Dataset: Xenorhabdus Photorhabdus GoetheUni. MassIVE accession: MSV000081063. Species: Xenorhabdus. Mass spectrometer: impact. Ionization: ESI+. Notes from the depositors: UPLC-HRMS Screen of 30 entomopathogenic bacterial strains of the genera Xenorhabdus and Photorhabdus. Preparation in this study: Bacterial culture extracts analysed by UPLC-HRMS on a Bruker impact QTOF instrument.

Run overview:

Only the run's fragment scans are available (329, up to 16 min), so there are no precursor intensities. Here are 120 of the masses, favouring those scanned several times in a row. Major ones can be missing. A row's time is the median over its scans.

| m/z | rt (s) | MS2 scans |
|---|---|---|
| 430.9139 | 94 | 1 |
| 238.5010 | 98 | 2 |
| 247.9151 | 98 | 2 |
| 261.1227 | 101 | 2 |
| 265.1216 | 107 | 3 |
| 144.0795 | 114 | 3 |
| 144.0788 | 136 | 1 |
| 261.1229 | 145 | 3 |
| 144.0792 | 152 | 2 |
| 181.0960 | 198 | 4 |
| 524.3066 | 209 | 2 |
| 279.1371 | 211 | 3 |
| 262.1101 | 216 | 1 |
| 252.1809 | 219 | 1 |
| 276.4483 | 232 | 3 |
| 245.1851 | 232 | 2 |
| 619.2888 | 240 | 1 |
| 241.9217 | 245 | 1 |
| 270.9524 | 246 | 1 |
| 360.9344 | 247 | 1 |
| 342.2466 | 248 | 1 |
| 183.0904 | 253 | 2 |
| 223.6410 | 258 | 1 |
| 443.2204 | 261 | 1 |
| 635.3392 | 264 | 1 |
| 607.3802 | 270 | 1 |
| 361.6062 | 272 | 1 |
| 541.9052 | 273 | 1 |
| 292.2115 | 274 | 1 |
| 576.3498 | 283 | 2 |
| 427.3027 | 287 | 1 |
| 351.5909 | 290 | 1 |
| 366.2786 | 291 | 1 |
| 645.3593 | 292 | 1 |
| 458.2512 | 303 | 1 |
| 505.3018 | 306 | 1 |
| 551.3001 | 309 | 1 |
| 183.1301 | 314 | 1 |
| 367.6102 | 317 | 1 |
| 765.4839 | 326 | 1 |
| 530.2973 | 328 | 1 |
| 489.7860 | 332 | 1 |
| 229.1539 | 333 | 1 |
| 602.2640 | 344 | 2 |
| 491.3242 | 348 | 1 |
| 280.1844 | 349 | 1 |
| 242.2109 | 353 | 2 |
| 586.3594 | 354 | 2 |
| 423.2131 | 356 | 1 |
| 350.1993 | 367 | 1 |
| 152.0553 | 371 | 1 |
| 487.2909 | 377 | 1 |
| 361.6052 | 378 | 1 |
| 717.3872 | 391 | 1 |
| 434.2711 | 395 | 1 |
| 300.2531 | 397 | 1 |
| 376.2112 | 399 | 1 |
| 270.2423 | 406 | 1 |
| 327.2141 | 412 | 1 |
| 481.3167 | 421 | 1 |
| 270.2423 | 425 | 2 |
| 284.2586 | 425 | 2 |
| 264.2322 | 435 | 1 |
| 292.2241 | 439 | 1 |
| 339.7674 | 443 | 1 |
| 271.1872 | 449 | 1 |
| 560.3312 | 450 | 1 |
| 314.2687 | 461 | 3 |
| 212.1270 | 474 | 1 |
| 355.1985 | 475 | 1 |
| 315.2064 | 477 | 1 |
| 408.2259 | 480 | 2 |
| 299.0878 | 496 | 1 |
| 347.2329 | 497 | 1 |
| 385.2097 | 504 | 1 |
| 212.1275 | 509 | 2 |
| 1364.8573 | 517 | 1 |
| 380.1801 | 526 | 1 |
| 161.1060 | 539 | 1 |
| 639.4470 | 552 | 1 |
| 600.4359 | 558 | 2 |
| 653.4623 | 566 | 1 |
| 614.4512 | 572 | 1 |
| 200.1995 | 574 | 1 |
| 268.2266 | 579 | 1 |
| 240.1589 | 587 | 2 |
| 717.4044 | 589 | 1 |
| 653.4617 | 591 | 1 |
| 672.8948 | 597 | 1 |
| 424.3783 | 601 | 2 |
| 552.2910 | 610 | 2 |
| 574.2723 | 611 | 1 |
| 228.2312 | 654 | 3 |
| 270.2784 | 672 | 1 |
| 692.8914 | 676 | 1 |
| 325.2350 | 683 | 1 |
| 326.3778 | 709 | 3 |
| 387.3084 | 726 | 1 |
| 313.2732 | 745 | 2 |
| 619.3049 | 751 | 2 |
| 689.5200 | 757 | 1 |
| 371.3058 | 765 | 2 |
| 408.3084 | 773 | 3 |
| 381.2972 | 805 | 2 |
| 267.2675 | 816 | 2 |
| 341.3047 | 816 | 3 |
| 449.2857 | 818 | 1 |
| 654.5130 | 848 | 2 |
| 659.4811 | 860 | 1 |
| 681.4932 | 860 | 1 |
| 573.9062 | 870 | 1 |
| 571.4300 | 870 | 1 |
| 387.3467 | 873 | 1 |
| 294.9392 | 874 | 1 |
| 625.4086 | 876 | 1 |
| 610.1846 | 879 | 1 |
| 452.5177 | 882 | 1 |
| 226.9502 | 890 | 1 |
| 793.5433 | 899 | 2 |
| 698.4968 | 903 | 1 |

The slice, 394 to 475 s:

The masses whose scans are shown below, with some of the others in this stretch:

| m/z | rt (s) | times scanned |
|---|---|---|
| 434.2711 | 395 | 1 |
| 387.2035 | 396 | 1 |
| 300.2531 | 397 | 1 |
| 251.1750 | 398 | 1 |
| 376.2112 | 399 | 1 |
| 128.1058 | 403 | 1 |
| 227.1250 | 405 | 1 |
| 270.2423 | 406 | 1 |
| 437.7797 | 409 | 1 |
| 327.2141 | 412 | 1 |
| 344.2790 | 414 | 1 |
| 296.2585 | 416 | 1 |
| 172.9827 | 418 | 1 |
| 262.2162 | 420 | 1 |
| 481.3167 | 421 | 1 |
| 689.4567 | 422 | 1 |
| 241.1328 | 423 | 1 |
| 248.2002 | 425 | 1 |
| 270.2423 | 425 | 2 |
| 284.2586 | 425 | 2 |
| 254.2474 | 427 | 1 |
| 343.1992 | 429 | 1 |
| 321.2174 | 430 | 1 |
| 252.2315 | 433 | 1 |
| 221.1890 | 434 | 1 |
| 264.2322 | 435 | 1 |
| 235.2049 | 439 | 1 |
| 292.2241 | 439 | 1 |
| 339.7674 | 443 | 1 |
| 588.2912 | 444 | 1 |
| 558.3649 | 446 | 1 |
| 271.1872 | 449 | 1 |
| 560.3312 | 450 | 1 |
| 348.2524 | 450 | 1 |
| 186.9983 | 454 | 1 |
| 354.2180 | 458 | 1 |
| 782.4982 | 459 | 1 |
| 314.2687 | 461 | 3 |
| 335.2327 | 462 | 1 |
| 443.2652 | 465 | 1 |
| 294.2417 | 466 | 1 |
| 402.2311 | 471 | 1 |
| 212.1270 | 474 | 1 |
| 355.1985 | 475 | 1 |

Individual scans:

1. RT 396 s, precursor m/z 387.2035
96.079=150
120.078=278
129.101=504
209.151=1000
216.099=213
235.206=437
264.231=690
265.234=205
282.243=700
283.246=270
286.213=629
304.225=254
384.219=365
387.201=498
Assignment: Not annotated.

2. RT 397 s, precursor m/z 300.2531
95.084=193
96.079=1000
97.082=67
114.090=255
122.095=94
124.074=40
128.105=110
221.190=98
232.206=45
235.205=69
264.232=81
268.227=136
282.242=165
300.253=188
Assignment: Likely formula C17H33NO3 ([M+H]+, ion C17H34NO3+).
Assigned peaks: 95.084: C7H11+ | 96.079: C6H10N+ | 114.090: C6H12NO+ | 122.095: C8H12N+ | 128.105: C7H14NO+ | 221.190: C15H25O+ | 232.206: C16H26N+ | 235.205: C16H27O+ | 264.232: C17H30NO+ (loss of 2 H2O) | 268.227: C16H30NO2+ (loss of CH4O) | 282.242: C17H32NO2+ (loss of H2O) | 300.253: C17H34NO3+ precursor

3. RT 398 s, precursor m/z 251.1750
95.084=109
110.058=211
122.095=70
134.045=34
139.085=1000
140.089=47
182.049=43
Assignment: Ion formula probably C14H23N2O2+.
Assigned peaks: 95.084: C7H11+ | 110.058: C6H8NO+ | 122.095: C8H12N+ | 139.085: C7H11N2O+
Chance of each structure for C14H22N2O2 [M+H]+: Pyrrolizixenamide D, CC(C)CCCC(=O)NC1=CC(=O)C2CCCN12: 0.24 | Pyrrolizixenamide B, CCCCCCC(=O)NC1=CC(=O)C2CCCN12: 0.15 | CCC(C)CCC(=O)NC1=CC(=O)C2CCCN12 (in silico): 0.03 | none of these: 0.58

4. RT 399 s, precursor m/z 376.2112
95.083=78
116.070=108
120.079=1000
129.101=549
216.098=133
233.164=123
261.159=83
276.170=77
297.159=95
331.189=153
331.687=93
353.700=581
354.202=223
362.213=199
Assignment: Precursor loses CH3NO to 331.189. Small ions: 116.070 C5H10NO2+.

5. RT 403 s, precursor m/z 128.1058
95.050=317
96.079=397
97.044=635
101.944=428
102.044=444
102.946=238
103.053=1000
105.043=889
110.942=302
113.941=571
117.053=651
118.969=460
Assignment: Precursor loses CH4O to 96.079.

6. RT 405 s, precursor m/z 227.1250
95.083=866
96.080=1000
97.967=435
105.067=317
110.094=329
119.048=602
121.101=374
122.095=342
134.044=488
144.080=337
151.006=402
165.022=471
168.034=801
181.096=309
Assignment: Precursor loses C5H8O4 to 95.083.

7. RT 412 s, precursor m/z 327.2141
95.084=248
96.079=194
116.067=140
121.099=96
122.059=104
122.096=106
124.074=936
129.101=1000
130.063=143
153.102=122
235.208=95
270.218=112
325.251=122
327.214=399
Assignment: Small ions: 122.096 C8H12N+.

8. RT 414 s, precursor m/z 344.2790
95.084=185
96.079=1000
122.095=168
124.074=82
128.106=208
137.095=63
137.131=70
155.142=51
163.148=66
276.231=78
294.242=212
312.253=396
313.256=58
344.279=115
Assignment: Ion formula C19H38NO4+; adduct and structure open.
Assigned peaks: 95.084: C7H11+ | 96.079: C6H10N+ | 122.095: C8H12N+ | 124.074: C7H10NO+ | 128.106: C7H14NO+ | 137.095: C9H13O+ | 137.131: C10H17+ | 155.142: C10H19O+ | 163.148: C12H19+ | 276.231: C18H30NO+ | 294.242: C18H32NO2+ | 312.253: C18H34NO3+ (loss of CH4O) | 344.279: C19H38NO4+ precursor

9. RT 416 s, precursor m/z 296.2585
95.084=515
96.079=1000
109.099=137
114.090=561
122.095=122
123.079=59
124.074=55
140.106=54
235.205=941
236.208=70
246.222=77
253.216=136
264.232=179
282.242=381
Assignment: Precursor loses CH4O to 264.232. Formula candidates: C18H34NO2+, score 0.69. Under C18H34NO2+: assigned ions: 282.242 C17H32NO2+, 264.232 C17H30NO+, 253.216 C16H29O2+, 246.222 C17H28N+, 235.205 C16H27O+, 140.106 C8H14NO+, 124.074 C7H10NO+, 123.079 C8H11O+, 122.095 C8H12N+, 114.090 C6H12NO+, 109.099 C8H13+, 96.079 C6H10N+, 95.084 C7H11+.

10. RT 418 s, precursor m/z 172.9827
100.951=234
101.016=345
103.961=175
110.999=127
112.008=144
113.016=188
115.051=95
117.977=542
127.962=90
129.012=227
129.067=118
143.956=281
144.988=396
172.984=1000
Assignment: Ion formula probably C5H5N2OS2+.
Assigned peaks: 100.951: C3HS2+ (loss of C2H4N2O) | 101.016: C3H5N2S+ (loss of C2OS) | 103.961: C2H2NS2+ (loss of C3H3NO) | 110.999: C4H3N2S+ (loss of CH2OS) | 113.016: C4H5N2S+ (loss of COS) | 117.977: C3H4NS2+ (loss of C2HNO) | 127.962: C4H2NS2+ (loss of CH3NO) | 129.012: C4H5N2OS+ (loss of CS) | 143.956: C4H2NOS2+ (loss of CH3N) | 144.988: C4H5N2S2+ (loss of CO) | 172.984: C5H5N2OS2+ precursor

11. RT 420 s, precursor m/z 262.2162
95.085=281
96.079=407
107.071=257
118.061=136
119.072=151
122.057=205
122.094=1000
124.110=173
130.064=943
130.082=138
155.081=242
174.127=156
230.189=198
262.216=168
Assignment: Tentatively Amixetrine, CC(C)CCOC(CN1CCCC1)c1ccccc1 (C17H27NO, [M+H]+).
Assigned peaks: 95.085: C7H11+ | 96.079: C6H10N+ | 122.057: C7H8NO+ | 122.094: C8H12N+ | 124.110: C8H14N+ | 130.064: C9H8N+ | 174.127: C12H16N+ (loss of C5H12O) | 230.189: C16H24N+ (loss of CH4O) | 262.216: C17H28NO+ precursor
Chance of each structure for C17H27NO [M+H]+: Amixetrine, CC(C)CCOC(CN1CCCC1)c1ccccc1: 0.58 | none of these: 0.42

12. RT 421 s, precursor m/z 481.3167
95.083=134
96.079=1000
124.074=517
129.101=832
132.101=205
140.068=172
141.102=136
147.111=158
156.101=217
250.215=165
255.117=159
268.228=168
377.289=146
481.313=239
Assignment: No annotation.

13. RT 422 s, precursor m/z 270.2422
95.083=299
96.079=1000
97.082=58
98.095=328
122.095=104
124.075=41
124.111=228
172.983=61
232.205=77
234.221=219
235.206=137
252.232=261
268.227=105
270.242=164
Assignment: Likely formula C16H31NO2 ([M+H]+, ion C16H32NO2+).
Assigned peaks: 95.083: C7H11+ | 96.079: C6H10N+ | 98.095: C6H12N+ | 122.095: C8H12N+ | 124.075: C7H10NO+ | 124.111: C8H14N+ | 234.221: C16H28N+ (loss of 2 H2O) | 235.206: C16H27O+ (loss of H2O + NH3) | 252.232: C16H30NO+ (loss of H2O) | 270.242: C16H32NO2+ precursor
Chance of each structure for C16H31NO2 [M+H]+: CCCCCCCC1CC(O)CC2(CCCCN2)O1 (in silico): 0.10 | none of these: 0.90

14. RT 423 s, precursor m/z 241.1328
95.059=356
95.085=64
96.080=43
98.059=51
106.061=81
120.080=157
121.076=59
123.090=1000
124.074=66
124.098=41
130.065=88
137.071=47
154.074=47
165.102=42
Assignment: Ion formula probably C15H17N2O+.
Assigned peaks: 95.059: C5H7N2+ | 95.085: C7H11+ | 96.080: C6H10N+ | 98.059: C5H8NO+ | 120.080: C8H10N+ | 121.076: C7H9N2+ | 123.090: C7H11N2+ | 124.074: C7H10NO+ | 130.065: C9H8N+ | 137.071: C7H9N2O+ | 165.102: C9H13N2O+ (loss of C6H4)

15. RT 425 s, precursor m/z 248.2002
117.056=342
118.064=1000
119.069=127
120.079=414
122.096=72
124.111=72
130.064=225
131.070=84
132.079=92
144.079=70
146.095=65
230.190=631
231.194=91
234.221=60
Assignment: Ion formula C16H26NO+; adduct and structure open.
Assigned peaks: 118.064: C8H8N+ | 120.079: C8H10N+ | 122.096: C8H12N+ | 124.111: C8H14N+ | 130.064: C9H8N+ | 132.079: C9H10N+ | 146.095: C10H12N+ | 230.190: C16H24N+ (loss of H2O)

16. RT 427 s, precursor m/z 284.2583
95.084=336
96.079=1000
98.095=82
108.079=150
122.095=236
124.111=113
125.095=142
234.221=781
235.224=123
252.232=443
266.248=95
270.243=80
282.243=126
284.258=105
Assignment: Likely formula C17H33NO2 ([M+H]+, ion C17H34NO2+).
Assigned peaks: 95.084: C7H11+ | 96.079: C6H10N+ | 98.095: C6H12N+ | 108.079: C7H10N+ | 122.095: C8H12N+ | 124.111: C8H14N+ | 125.095: C8H13O+ | 234.221: C16H28N+ | 252.232: C16H30NO+ (loss of CH4O) | 266.248: C17H32NO+ (loss of H2O) | 270.243: C16H32NO2+ (loss of CH2) | 284.258: C17H34NO2+ precursor

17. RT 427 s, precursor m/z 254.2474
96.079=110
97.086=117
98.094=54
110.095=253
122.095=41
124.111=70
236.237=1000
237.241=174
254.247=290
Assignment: Ion formula C16H32NO+; adduct and structure open.
Assigned peaks: 96.079: C6H10N+ | 98.094: C6H12N+ | 110.095: C7H12N+ | 122.095: C8H12N+ | 124.111: C8H14N+ | 236.237: C16H30N+ (loss of H2O) | 254.247: C16H32NO+ precursor

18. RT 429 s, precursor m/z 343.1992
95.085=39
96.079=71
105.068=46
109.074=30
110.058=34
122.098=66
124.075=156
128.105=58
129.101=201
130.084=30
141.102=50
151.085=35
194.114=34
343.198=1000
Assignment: Small ions: 95.085 C7H11+.

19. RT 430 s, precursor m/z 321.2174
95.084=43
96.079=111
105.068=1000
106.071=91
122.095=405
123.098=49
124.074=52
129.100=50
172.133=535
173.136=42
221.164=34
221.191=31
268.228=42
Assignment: Formula candidates: C18H29N2O3+, score 0.45.

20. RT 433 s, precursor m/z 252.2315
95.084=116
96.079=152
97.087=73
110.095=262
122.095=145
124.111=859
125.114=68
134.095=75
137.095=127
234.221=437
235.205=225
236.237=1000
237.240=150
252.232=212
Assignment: Ion formula probably C16H30NO+.
Assigned peaks: 95.084: C7H11+ | 96.079: C6H10N+ | 110.095: C7H12N+ | 122.095: C8H12N+ | 124.111: C8H14N+ | 134.095: C9H12N+ | 137.095: C9H13O+ | 234.221: C16H28N+ (loss of H2O) | 235.205: C16H27O+ (loss of NH3) | 252.232: C16H30NO+ precursor

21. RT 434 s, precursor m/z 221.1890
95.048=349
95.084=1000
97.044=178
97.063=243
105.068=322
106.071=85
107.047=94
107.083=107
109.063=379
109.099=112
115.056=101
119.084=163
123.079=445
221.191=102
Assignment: Ion formula C15H25O+; adduct and structure open.
Assigned peaks: 95.048: C6H7O+ | 95.084: C7H11+ | 97.063: C6H9O+ | 105.068: C8H9+ | 107.047: C7H7O+ | 107.083: C8H11+ | 109.063: C7H9O+ | 109.099: C8H13+ | 119.084: C9H11+ | 123.079: C8H11O+ (loss of C7H14)

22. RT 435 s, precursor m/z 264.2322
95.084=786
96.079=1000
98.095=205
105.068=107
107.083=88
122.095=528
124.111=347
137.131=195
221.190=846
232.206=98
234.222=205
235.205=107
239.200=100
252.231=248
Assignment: Precursor loses CH2O to 234.222. Formula candidates: C17H30NO+, score 0.71. Under C17H30NO+: fragments: 235.205 C16H27O+, 234.222 C16H28N+, 232.206 C16H26N+, 221.190 C15H25O+, 137.131 C10H17+, 124.111 C8H14N+, 122.095 C8H12N+, 107.083 C8H11+, 105.068 C8H9+, 98.095 C6H12N+, 96.079 C6H10N+, 95.084 C7H11+.

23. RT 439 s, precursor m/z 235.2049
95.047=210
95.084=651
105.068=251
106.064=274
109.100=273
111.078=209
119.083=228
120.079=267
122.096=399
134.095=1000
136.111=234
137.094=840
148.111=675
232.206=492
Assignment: No confident match or formula.

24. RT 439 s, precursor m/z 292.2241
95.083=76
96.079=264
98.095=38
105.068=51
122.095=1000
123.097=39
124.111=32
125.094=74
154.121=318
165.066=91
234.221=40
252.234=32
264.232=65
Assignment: Formula candidates: C18H30NO2+, score 0.70. Top candidate: [M+H]+ of C18H29NO2. Under C18H30NO2+: assigned product ions: 264.232 C17H30NO+, 154.121 C9H16NO+, 125.094 C8H13O+, 122.095 C8H12N+, 105.068 C8H9+, 96.079 C6H10N+, 95.083 C7H11+.

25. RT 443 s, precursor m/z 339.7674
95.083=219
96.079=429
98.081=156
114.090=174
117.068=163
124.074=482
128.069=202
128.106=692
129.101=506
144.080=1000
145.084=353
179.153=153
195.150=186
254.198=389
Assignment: Unknown.

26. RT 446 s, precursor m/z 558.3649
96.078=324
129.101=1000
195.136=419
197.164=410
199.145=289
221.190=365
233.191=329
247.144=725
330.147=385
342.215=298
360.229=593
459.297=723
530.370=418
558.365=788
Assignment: Precursor loses CO to 530.370.

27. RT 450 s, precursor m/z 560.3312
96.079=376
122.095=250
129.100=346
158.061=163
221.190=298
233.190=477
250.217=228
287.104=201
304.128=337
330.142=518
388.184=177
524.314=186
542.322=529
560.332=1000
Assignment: Precursor loses H2O to 542.322. Formula candidates: C30H46N3O7+, score 0.36.

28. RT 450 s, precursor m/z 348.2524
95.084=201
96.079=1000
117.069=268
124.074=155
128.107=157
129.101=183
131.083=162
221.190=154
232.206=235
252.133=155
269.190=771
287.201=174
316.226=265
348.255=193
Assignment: Precursor loses CH4O to 316.226. Formula candidates: C21H34NO3+, score 0.78. Under C21H34NO3+: fragment formulas: 316.226 C20H30NO2+, 287.201 C19H27O2+, 269.190 C19H25O+, 232.206 C16H26N+, 221.190 C15H25O+, 131.083 C10H11+, 128.107 C7H14NO+, 124.074 C7H10NO+, 117.069 C9H9+, 96.079 C6H10N+, 95.084 C7H11+.

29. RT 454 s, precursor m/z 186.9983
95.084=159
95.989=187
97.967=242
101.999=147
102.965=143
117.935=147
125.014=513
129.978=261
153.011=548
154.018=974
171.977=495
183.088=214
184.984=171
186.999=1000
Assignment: Ion formula probably C6H7N2OS2+.
Assigned peaks: 95.989: C4H2NS+ (loss of C2H5NOS) | 97.967: C3NOS+ (loss of C3H7NS) | 101.999: C3H4NOS+ (loss of C3H3NS) | 102.965: C3H3S2+ (loss of C3H4N2O) | 125.014: C5H5N2S+ (loss of CH2OS) | 129.978: C4H4NS2+ (loss of C2H3NO) | 153.011: C6H5N2OS+ (loss of H2S) | 186.999: C6H7N2OS2+ precursor
Chance of each structure for C6H6N2OS2 [M+H]+: pyrrothine, Cn1c2cssc-2c(N)c1=O: 0.37 | COc1nc2cssc-2c1N (in silico): 0.03 | none of these: 0.60

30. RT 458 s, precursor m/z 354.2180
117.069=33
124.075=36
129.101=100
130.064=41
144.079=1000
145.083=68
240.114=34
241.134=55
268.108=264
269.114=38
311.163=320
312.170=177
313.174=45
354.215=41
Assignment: Ion formula probably C21H28N3O2+. Class: Indoles and derivatives.
Assigned peaks: 129.101: C6H13N2O+ | 130.064: C9H8N+ | 144.079: C10H10N+ | 268.108: C15H14N3O2+ (loss of C6H14) | 312.170: C18H22N3O2+ (loss of C3H6) | 354.215: C21H28N3O2+ precursor

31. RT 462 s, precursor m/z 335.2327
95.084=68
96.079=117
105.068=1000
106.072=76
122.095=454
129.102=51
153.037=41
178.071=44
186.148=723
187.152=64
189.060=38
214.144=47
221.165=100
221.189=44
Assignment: Likely formula C19H30N2O3 ([M+H]+, ion C19H31N2O3+).
Assigned peaks: 95.084: C7H11+ | 96.079: C6H10N+ | 105.068: C8H9+ | 122.095: C8H12N+ | 129.102: C6H13N2O+ | 186.148: C10H20NO2+ | 221.165: C13H21N2O+ | 221.189: C15H25O+

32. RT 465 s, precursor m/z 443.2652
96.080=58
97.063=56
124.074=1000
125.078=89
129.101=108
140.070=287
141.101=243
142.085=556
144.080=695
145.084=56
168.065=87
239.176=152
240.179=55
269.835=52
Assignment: Formula candidates: C29H35N2O2+, score 0.14.

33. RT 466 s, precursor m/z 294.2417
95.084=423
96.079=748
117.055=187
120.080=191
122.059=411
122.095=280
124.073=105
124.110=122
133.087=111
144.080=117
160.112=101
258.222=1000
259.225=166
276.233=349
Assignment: Ion formula C18H32NO2+; adduct and structure open. This scan alone may not settle the call.
Assigned peaks: 95.084: C7H11+ | 96.079: C6H10N+ | 120.080: C8H10N+ | 122.059: C7H8NO+ | 122.095: C8H12N+ | 124.073: C7H10NO+ | 124.110: C8H14N+ | 144.080: C10H10N+ | 160.112: C11H14N+ | 258.222: C18H28N+ (loss of 2 H2O) | 276.233: C18H30NO+ (loss of H2O)

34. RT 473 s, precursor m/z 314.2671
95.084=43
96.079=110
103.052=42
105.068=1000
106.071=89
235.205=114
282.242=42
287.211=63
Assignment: Ion formula probably C18H36NO3+.
Assigned peaks: 95.084: C7H11+ | 96.079: C6H10N+ | 103.052: C8H7+ | 105.068: C8H9+ | 235.205: C16H27O+ | 282.242: C17H32NO2+ (loss of CH4O)

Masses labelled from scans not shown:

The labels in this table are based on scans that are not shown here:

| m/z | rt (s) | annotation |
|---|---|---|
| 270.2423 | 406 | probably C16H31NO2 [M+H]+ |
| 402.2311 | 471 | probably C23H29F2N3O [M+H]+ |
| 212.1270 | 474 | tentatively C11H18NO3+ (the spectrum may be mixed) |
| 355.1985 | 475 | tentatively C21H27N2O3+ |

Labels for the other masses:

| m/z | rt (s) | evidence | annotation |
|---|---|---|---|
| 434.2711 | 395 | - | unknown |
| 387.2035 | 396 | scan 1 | unknown |
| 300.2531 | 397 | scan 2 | probably C17H33NO3 [M+H]+ |
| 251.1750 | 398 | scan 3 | tentatively C14H23N2O2+ |
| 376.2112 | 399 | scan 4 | unknown |
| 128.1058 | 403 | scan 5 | unknown |
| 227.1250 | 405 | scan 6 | unknown |
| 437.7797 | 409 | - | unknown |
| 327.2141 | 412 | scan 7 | unknown |
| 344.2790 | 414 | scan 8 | C19H38NO4+ |
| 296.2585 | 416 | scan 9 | unknown |
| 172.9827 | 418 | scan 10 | tentatively C5H5N2OS2+ |
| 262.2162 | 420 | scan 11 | tentatively Amixetrine, C17H27NO [M+H]+ |
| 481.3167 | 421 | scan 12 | unknown |
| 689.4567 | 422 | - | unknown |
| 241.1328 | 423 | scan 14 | tentatively C15H17N2O+ |
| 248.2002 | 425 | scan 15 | C16H26NO+ |
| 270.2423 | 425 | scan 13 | probably C16H31NO2 [M+H]+ |
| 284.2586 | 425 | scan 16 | probably C17H33NO2 [M+H]+ |
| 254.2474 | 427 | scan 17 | C16H32NO+ |
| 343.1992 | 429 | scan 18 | unknown |
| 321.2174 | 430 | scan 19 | unknown |
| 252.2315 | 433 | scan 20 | tentatively C16H30NO+ |
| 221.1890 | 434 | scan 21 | C15H25O+ |
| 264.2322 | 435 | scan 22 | unknown |
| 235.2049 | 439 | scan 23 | unknown |
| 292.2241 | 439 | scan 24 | unknown |
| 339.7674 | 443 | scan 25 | unknown |
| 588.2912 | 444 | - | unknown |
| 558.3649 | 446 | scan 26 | unknown |
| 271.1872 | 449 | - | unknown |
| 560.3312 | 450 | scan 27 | unknown |
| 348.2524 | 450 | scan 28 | unknown |
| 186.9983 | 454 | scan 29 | tentatively C6H7N2OS2+ |
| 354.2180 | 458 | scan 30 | tentatively C21H28N3O2+ |
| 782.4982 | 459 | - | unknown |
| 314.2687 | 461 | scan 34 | tentatively C18H36NO3+ |
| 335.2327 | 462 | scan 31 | probably C19H30N2O3 [M+H]+ |
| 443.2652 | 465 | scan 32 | unknown |
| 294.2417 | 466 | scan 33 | probably C18H32NO2+ |